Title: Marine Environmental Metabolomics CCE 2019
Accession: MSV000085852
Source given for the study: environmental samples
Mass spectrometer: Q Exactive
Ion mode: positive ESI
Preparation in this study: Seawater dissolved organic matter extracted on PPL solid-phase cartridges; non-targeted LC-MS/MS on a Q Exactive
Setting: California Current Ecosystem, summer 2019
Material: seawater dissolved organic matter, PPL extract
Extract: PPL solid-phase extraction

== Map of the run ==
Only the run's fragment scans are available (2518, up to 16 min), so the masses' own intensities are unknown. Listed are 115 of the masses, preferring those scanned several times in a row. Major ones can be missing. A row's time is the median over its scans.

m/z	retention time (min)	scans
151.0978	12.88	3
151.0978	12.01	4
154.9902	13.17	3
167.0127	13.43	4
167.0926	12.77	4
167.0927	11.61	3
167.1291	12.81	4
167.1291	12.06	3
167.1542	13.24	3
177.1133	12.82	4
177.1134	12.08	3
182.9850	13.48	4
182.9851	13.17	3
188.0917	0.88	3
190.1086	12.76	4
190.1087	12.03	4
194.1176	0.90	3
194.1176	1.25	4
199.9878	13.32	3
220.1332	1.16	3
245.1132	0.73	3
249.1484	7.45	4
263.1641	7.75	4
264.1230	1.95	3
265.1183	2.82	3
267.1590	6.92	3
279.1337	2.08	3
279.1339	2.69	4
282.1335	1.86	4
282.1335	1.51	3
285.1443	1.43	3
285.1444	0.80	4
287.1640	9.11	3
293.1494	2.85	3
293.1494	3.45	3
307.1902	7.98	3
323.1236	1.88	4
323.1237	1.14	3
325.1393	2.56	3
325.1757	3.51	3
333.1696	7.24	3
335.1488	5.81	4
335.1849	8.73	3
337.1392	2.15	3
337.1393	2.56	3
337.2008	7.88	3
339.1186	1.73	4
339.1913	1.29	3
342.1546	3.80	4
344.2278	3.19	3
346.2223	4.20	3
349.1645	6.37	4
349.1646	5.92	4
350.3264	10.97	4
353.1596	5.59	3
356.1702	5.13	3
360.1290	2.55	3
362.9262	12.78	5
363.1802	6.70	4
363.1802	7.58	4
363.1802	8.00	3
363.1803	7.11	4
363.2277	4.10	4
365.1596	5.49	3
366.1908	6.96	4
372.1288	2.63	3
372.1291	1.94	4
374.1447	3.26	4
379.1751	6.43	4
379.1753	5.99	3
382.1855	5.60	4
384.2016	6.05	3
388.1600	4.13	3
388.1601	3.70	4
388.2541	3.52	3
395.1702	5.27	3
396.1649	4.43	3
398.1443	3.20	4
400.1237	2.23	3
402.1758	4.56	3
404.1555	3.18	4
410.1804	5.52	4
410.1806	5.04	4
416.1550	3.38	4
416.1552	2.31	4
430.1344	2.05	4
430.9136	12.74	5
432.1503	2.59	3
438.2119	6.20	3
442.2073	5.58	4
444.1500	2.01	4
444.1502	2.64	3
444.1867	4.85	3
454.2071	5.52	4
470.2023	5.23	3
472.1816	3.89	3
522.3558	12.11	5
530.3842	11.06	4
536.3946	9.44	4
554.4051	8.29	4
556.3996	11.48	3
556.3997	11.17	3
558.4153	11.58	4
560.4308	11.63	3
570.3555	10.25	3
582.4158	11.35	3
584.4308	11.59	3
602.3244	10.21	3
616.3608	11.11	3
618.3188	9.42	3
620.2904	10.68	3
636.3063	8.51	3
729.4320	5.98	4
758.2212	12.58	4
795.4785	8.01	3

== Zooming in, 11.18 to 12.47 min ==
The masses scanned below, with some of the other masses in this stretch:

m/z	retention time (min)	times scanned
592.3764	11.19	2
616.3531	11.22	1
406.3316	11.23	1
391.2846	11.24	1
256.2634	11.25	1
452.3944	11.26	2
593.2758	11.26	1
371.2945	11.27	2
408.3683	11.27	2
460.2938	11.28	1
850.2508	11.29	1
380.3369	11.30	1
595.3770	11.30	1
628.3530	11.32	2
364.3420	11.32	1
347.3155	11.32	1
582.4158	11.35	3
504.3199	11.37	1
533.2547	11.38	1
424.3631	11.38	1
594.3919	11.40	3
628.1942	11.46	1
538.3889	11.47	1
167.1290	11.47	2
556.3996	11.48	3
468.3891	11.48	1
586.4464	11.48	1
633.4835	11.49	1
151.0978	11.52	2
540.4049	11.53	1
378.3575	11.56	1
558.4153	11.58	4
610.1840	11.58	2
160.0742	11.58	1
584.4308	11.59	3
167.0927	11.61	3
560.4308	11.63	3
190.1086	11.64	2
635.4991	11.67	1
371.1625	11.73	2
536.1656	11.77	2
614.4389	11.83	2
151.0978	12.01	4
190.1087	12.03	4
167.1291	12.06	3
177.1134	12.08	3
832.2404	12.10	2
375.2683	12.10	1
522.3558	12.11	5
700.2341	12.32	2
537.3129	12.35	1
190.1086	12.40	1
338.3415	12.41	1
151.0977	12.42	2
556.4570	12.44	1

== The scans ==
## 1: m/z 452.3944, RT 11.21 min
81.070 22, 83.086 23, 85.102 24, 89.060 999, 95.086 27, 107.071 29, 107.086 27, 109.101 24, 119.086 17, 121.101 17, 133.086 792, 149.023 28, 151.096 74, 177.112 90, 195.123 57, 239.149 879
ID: Likely CCCCCCCCCCCCCCOCCOCCOCCOCCOCCO or a close isomer (C24H50O6, [M+NH4]+). Confidence 0.74. Likely class: Organooxygen compounds.
Annotated peaks: 239.149 C10H23O6+ | 195.123 C8H19O5+ | 151.096 C6H15O4+

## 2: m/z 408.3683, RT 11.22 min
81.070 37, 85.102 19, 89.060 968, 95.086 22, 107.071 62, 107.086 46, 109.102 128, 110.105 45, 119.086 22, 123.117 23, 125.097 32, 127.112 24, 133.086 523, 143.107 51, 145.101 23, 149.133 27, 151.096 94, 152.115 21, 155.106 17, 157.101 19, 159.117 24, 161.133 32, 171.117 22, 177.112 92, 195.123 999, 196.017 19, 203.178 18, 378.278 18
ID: Tentatively 2-[2-[2-(2-tetradecoxyethoxy)ethoxy]ethoxy]ethanol, CCCCCCCCCCCCCCOCCOCCOCCOCCO or a related isomer (C22H46O5, [M+NH4]+). Confidence 0.62. Likely class: Organooxygen compounds.
Annotated peaks: 195.123 C8H19O5+ | 151.096 C6H15O4+ | 143.107 C8H15O2+ | 109.102 C8H13+ | 107.086 C8H11+ | 107.071 C4H11O3+

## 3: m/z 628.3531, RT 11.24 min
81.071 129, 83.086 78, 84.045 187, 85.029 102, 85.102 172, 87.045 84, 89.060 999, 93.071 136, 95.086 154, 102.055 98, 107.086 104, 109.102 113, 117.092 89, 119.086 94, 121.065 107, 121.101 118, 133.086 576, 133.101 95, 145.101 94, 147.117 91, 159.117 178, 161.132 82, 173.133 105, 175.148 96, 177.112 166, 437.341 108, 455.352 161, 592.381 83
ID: Likely siloxane background ion. This scan alone may not settle the call. Confidence 0.93.

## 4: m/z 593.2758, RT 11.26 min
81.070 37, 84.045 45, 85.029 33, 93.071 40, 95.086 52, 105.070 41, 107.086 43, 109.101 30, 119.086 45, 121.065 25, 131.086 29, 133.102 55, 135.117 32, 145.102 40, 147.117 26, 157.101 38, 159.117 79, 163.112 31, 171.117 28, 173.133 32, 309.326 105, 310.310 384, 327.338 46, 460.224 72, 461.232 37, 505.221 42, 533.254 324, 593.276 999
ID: Best ion formula, uncertain: C35H37N4O5+. This scan alone may not settle the call.

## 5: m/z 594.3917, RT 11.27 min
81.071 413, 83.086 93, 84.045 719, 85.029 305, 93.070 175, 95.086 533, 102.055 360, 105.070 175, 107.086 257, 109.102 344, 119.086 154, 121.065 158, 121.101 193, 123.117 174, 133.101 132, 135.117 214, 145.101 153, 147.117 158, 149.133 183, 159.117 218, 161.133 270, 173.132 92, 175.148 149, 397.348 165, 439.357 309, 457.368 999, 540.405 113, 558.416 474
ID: Tentative formulas, best first: C33H57NO6P+, score 0.68. If C33H57NO6P+: fragments: 457.368 C30H49O3+, 439.357 C30H47O2+, 397.348 C28H45O+, 175.148 C13H19+, 173.132 C13H17+, 161.133 C12H17+, 149.133 C11H17+, 147.117 C11H15+, 135.117 C10H15+, 123.117 C9H15+, 121.101 C9H13+, 121.065 C8H9O+, 119.086 C9H11+, 109.102 C8H13+, 107.086 C8H11+, 105.070 C8H9+, 102.055 C4H8NO2+, 95.086 C7H11+, 93.070 C7H9+, 85.029 C4H5O2+, 84.045 C4H6NO+, 83.086 C6H11+, 81.071 C6H9+.

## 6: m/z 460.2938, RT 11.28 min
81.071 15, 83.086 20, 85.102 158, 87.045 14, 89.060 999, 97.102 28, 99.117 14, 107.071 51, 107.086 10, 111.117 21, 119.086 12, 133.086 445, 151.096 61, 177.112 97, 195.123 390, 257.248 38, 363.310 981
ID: Likely CCCCCCCCCCCCOCCOCCOCCOCCOS(=O)(=O)O or a close isomer (C20H42O8S, [M+NH4]+). Confidence 0.75. Likely class: Organic sulfuric acids and derivatives.
Annotated peaks: 363.310 C20H43O5+ | 195.123 C8H19O5+ | 177.112 C8H17O4+ | 151.096 C6H15O4+ | 107.071 C4H11O3+ | 89.060 C4H9O2+ | 85.102 C6H13+

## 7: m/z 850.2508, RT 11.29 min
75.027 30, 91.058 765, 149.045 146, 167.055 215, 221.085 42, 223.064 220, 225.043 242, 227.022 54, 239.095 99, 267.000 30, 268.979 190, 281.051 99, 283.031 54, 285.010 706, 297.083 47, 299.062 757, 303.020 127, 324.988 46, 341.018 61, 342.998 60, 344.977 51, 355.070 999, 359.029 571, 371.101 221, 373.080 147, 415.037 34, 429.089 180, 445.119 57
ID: Likely siloxane background ion. Confidence 0.95.

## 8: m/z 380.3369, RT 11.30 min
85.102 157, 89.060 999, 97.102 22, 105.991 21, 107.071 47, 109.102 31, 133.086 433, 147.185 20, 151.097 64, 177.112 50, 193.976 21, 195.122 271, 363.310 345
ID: Likely 3,6,9,12-Tetraoxatetracosan-1-ol, CCCCCCCCCCCCOCCOCCOCCOCCO or a close isomer (C20H42O5, [M+NH4]+). Confidence 0.83. Likely class: Organooxygen compounds.
Annotated peaks: 363.310 C20H43O5+ | 195.122 C8H19O5+ | 151.097 C6H15O4+ | 107.071 C4H11O3+ | 85.102 C6H13+

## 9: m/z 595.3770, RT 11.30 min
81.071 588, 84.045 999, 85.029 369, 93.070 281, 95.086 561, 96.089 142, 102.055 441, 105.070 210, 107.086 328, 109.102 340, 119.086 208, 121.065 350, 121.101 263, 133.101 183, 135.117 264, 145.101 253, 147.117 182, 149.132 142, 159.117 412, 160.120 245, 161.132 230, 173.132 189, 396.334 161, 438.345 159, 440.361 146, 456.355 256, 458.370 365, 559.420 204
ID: By mass alone: 149.132 C11H17+, 147.117 C11H15+, 135.117 C10H15+, 121.101 C9H13+, 121.065 C8H9O+, 119.086 C9H11+, 109.102 C8H13+, 107.086 C8H11+, 105.070 C8H9+, 102.055 C4H8NO2+, 95.086 C7H11+, 93.070 C7H9+, 85.029 C4H5O2+, 84.045 C4H6NO+, 81.071 C6H9+. Tentative formulas, best first: C32H55N2O6S+, score 0.10.

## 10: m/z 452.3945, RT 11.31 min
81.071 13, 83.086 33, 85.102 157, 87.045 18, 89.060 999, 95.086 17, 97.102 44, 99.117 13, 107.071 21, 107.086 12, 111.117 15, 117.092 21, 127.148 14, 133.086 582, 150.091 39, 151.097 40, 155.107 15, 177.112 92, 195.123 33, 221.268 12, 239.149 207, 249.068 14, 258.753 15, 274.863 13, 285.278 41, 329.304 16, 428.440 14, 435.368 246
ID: Likely CCCCCCCCCCCCCCOCCOCCOCCOCCOCCO or a close isomer (C24H50O6, [M+NH4]+). Confidence 0.72. Likely class: Organooxygen compounds.
Annotated peaks: 435.368 C24H51O6+ | 239.149 C10H23O6+ | 97.102 C7H13+ | 85.102 C6H13+

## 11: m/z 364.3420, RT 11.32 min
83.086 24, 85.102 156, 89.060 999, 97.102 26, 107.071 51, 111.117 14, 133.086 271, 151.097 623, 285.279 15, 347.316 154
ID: Tentatively 2-[2-(2-tetradecoxyethoxy)ethoxy]ethanol, CCCCCCCCCCCCCCOCCOCCOCCO or a related isomer (C20H42O4, [M+NH4]+). Confidence 0.61. Likely class: Organooxygen compounds.
Annotated peaks: 347.316 C20H43O4+ | 151.097 C6H15O4+ | 107.071 C4H11O3+ | 85.102 C6H13+

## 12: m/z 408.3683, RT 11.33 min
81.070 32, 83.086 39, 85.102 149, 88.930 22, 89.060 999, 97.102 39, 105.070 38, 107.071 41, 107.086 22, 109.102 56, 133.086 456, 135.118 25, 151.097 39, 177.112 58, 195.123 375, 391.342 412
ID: Tentatively 2-[2-[2-(2-tetradecoxyethoxy)ethoxy]ethoxy]ethanol, CCCCCCCCCCCCCCOCCOCCOCCOCCO or a related isomer (C22H46O5, [M+NH4]+). Confidence 0.68. Likely class: Organooxygen compounds.
Annotated peaks: 391.342 C22H47O5+ | 195.123 C8H19O5+ | 109.102 C8H13+ | 107.071 C4H11O3+ | 85.102 C6H13+

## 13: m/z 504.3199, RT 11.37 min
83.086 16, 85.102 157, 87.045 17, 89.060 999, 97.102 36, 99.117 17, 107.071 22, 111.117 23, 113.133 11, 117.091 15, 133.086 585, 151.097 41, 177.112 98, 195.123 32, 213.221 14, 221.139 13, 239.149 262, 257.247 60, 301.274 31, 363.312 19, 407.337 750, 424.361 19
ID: Likely C12-alkyl-5-ethoxy-sulfate, CCCCCCCCCCCCOCCOCCOCCOCCOCCOS(=O)(=O)O or a close isomer (C22H46O9S, [M+NH4]+). Confidence 0.74. Likely class: Organic sulfuric acids and derivatives.
Annotated peaks: 407.337 C22H47O6+ | 257.247 C16H33O2+ | 239.149 C10H23O6+ | 177.112 C8H17O4+ | 151.097 C6H15O4+ | 89.060 C4H9O2+ | 85.102 C6H13+

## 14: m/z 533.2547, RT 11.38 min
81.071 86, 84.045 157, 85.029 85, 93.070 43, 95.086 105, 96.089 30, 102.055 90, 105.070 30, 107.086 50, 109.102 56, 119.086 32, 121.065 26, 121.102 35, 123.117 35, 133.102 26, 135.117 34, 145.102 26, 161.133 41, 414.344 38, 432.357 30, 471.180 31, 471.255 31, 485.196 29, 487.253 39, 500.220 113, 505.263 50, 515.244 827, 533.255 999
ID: Best ion formula, uncertain: C33H33N4O3+. Confidence 0.56.
Annotated peaks: 533.255 C33H33N4O3+ (precursor) | 515.244 C33H31N4O2+ | 505.263 C32H33N4O2+ | 161.133 C12H17+ | 135.117 C10H15+ | 123.117 C9H15+ | 121.102 C9H13+ | 109.102 C8H13+ | 107.086 C8H11+ | 102.055 C4H8NO2+ | 95.086 C7H11+ | 93.070 C7H9+ | 85.029 C4H5O2+ | 84.045 C4H6NO+ | 81.071 C6H9+

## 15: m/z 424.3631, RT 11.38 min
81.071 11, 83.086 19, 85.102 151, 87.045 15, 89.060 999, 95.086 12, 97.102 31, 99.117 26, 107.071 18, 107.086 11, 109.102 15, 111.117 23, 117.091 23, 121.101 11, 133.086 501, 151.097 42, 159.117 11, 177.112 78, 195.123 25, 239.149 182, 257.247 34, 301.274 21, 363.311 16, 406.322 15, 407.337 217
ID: Likely Laureth-5, CCCCCCCCCCCCOCCOCCOCCOCCOCCO or a close isomer (C22H46O6, [M+NH4]+). Confidence 0.82. Likely class: Organooxygen compounds.
Annotated peaks: 407.337 C22H47O6+ | 239.149 C10H23O6+ | 151.097 C6H15O4+ | 85.102 C6H13+

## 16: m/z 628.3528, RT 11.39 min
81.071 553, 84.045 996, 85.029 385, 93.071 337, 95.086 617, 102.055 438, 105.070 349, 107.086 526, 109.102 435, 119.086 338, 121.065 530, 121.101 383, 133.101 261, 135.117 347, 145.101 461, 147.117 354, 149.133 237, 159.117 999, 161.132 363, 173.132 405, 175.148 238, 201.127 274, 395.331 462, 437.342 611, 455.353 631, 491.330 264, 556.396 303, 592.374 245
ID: Likely siloxane background ion. This scan alone may not settle the call. Confidence 0.93.

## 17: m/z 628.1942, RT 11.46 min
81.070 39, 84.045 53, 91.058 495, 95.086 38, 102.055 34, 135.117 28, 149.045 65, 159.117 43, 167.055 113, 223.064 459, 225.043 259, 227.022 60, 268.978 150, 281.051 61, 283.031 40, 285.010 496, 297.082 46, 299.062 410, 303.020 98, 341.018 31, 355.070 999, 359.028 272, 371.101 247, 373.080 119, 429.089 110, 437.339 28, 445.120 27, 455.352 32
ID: Likely siloxane background ion. Confidence 0.95.

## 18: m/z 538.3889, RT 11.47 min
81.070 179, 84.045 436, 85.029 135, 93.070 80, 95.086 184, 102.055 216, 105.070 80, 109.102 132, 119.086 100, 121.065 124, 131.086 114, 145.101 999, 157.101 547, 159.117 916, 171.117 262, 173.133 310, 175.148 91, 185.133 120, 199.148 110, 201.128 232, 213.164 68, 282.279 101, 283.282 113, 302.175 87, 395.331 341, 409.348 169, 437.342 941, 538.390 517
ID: Best ion formula, uncertain: C34H52NO4+. Confidence 0.85.
Annotated peaks: 538.390 C34H52NO4+ (precursor) | 437.342 C30H45O2+ | 409.348 C29H45O+ | 395.331 C28H43O+ | 302.175 C18H24NO3+ | 213.164 C16H21+ | 201.128 C14H17O+ | 199.148 C15H19+ | 185.133 C14H17+ | 175.148 C13H19+ | 173.133 C13H17+ | 171.117 C13H15+ | 157.101 C12H13+ | 131.086 C10H11+ | 121.065 C8H9O+ | 119.086 C9H11+ | 109.102 C8H13+ | 105.070 C8H9+ | 102.055 C4H8NO2+ | 95.086 C7H11+ | 93.070 C7H9+ | 85.029 C4H5O2+ | 84.045 C4H6NO+ | 81.070 C6H9+

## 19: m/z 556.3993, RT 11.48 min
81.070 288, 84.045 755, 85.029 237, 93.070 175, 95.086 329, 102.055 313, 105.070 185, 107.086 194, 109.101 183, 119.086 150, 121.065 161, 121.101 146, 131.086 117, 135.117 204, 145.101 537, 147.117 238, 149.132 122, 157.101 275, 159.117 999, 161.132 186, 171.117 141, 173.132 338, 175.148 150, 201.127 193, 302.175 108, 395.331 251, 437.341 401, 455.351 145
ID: Likely formula C34H53NO5 ([M+H]+, ion C34H54NO5+). Confidence 0.86.
Annotated peaks: 395.331 C28H43O+ | 201.127 C14H17O+ | 175.148 C13H19+ | 173.132 C13H17+ | 171.117 C13H15+ | 161.132 C12H17+ | 157.101 C12H13+ | 149.132 C11H17+ | 147.117 C11H15+ | 135.117 C10H15+ | 131.086 C10H11+ | 121.101 C9H13+ | 121.065 C8H9O+ | 119.086 C9H11+ | 109.101 C8H13+ | 107.086 C8H11+ | 105.070 C8H9+ | 102.055 C4H8NO2+ | 95.086 C7H11+ | 93.070 C7H9+ | 85.029 C4H5O2+ | 84.045 C4H6NO+ | 81.070 C6H9+

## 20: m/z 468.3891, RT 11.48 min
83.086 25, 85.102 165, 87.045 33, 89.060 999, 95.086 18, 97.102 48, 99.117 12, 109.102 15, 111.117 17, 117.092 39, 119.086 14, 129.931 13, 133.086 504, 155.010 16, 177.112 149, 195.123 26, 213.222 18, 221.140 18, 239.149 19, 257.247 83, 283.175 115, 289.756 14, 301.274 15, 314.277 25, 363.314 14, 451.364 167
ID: Likely formula C24H50O7 ([M+NH4]+, ion C24H54NO7+). Confidence 0.81. Likely class: Organooxygen compounds.
Annotated peaks: 451.364 C24H51O7+ | 283.175 C12H27O7+ | 97.102 C7H13+ | 85.102 C6H13+
Possible structures for C24H50O7 [M+NH4]+ (probability): 38% Hexaethylene glycol monododecyl ether, CCCCCCCCCCCCOCCOCCOCCOCCOCCOCCO | 5% CCCCCCCCCCC(C)OCCOCCOCCOCCOCCOCCO (in silico) | 57% something else

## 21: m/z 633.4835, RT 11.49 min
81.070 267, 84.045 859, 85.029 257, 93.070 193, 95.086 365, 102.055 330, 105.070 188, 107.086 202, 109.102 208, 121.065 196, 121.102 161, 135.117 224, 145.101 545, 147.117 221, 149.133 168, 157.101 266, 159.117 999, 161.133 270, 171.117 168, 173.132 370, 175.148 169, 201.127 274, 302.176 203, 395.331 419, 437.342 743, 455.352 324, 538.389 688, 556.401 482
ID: By mass alone: 161.133 C12H17+, 157.101 C12H13+, 149.133 C11H17+, 147.117 C11H15+, 135.117 C10H15+, 121.102 C9H13+, 121.065 C8H9O+, 109.102 C8H13+, 107.086 C8H11+, 105.070 C8H9+, 102.055 C4H8NO2+, 95.086 C7H11+, 93.070 C7H9+, 85.029 C4H5O2+, 84.045 C4H6NO+, 81.070 C6H9+.

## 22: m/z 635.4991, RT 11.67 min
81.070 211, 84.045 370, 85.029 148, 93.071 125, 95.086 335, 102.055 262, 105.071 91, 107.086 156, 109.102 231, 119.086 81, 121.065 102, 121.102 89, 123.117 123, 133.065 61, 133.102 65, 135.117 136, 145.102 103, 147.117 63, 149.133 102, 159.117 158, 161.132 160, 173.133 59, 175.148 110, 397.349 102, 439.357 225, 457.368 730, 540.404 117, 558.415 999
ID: Tentative formulas, best first: C37H67N2O6+, score 0.56. If C37H67N2O6+: peaks explained: 558.415 C34H56NO5+, 457.368 C30H49O3+, 397.349 C28H45O+, 175.148 C13H19+, 173.133 C13H17+, 161.132 C12H17+, 149.133 C11H17+, 147.117 C11H15+, 135.117 C10H15+, 133.065 C9H9O+, 123.117 C9H15+, 121.102 C9H13+, 121.065 C8H9O+, 119.086 C9H11+, 109.102 C8H13+, 107.086 C8H11+, 105.071 C8H9+, 102.055 C4H8NO2+, 95.086 C7H11+, 93.071 C7H9+, 85.029 C4H5O2+, 84.045 C4H6NO+, 81.070 C6H9+.

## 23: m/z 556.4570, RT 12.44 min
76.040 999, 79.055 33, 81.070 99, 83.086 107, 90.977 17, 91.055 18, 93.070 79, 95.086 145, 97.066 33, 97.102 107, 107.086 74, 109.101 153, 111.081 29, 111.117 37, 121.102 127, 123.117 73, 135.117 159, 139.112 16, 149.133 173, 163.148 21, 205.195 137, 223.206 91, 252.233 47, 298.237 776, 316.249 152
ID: Likely formula C32H61NO6 ([M+H]+, ion C32H62NO6+). Confidence 0.98. Likely class: Carboxylic acids and derivatives.
Annotated peaks: 316.249 C17H34NO4+ | 252.233 C16H30NO+ | 223.206 C15H27O+ | 205.195 C15H25+ | 149.133 C11H17+ | 135.117 C10H15+ | 123.117 C9H15+ | 121.102 C9H13+ | 109.101 C8H13+ | 107.086 C8H11+ | 97.102 C7H13+ | 95.086 C7H11+ | 93.070 C7H9+ | 83.086 C6H11+ | 81.070 C6H9+ | 76.040 C2H6NO2+
Possible structures for C32H61NO6 [M+H]+ (probability): 14% CC(C)CCCCCCCCCC(O)CC(=O)OC(CCCCCCCCCC(C)C)CC(=O)NCC(=O)O (in silico) | 86% something else

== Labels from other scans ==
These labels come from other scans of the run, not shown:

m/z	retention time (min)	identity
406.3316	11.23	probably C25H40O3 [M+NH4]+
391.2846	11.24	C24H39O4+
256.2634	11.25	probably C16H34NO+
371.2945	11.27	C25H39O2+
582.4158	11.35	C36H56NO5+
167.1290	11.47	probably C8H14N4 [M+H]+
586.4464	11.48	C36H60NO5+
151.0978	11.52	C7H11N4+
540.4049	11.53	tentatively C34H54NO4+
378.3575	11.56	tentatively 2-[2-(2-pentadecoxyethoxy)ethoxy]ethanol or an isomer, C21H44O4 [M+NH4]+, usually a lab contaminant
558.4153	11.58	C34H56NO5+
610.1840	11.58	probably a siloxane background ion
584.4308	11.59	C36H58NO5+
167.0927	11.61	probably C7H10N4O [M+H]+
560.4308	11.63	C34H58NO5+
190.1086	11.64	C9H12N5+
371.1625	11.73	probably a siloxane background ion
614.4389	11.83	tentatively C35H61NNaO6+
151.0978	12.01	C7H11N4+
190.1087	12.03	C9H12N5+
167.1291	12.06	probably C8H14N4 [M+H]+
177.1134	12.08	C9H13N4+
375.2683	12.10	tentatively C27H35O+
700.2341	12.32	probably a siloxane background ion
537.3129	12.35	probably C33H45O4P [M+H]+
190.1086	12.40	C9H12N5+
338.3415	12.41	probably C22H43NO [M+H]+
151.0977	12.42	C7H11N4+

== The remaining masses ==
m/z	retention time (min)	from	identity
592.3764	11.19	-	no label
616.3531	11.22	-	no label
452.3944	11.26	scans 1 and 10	likely CCCCCCCCCCCCCCOCCOCCOCCOCCOCCO or an isomer, C24H50O6 [M+NH4]+, usually a lab contaminant
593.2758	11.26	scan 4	tentatively C35H37N4O5+
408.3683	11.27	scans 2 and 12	tentatively 2-[2-[2-(2-tetradecoxyethoxy)ethoxy]ethoxy]ethanol or an isomer, C22H46O5 [M+NH4]+, usually a lab contaminant
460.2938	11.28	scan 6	likely CCCCCCCCCCCCOCCOCCOCCOCCOS(=O)(=O)O or an isomer, C20H42O8S [M+NH4]+, usually a lab contaminant
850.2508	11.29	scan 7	probably a siloxane background ion
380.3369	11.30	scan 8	likely 3,6,9,12-Tetraoxatetracosan-1-ol or an isomer, C20H42O5 [M+NH4]+, usually a lab contaminant
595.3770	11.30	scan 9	no label
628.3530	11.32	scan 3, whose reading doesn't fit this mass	no label
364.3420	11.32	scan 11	tentatively 2-[2-(2-tetradecoxyethoxy)ethoxy]ethanol or an isomer, C20H42O4 [M+NH4]+, usually a lab contaminant
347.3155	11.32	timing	probably [M+H]+ of the molecule that gives 364.3420 (tentatively 2-[2-(2-tetradecoxyethoxy)ethoxy]ethanol or an isomer), usually a lab contaminant
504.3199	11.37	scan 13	likely C12-alkyl-5-ethoxy-sulfate or an isomer, C22H46O9S [M+NH4]+, usually a lab contaminant
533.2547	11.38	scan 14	tentatively C33H33N4O3+
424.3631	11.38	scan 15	likely Laureth-5 or an isomer, C22H46O6 [M+NH4]+, usually a lab contaminant
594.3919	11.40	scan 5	no label
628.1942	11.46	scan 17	probably a siloxane background ion
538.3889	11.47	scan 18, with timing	probably [M+H-H2O]+ of the molecule that gives 556.3996 (C34H53NO5)
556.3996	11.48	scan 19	probably C34H53NO5 [M+H]+
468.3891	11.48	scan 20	probably C24H50O7 [M+NH4]+, in a PEG-type series, so probably a contaminant
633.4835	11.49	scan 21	no label
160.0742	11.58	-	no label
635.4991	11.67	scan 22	no label
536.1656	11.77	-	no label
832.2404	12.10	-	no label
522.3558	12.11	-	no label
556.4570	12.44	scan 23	probably C32H61NO6 [M+H]+

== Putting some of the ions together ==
- At 11.32 min, 2 masses probably come from one molecule, tentatively 2-[2-(2-tetradecoxyethoxy)ethoxy]ethanol or an isomer (C20H42O4), usually a lab contaminant: 364.3420 [M+NH4]+ and 347.3155 [M+H]+.
- At 11.48 min, 2 masses probably come from one molecule, C34H53NO5: 556.3996 [M+H]+ and 538.3889 [M+H-H2O]+.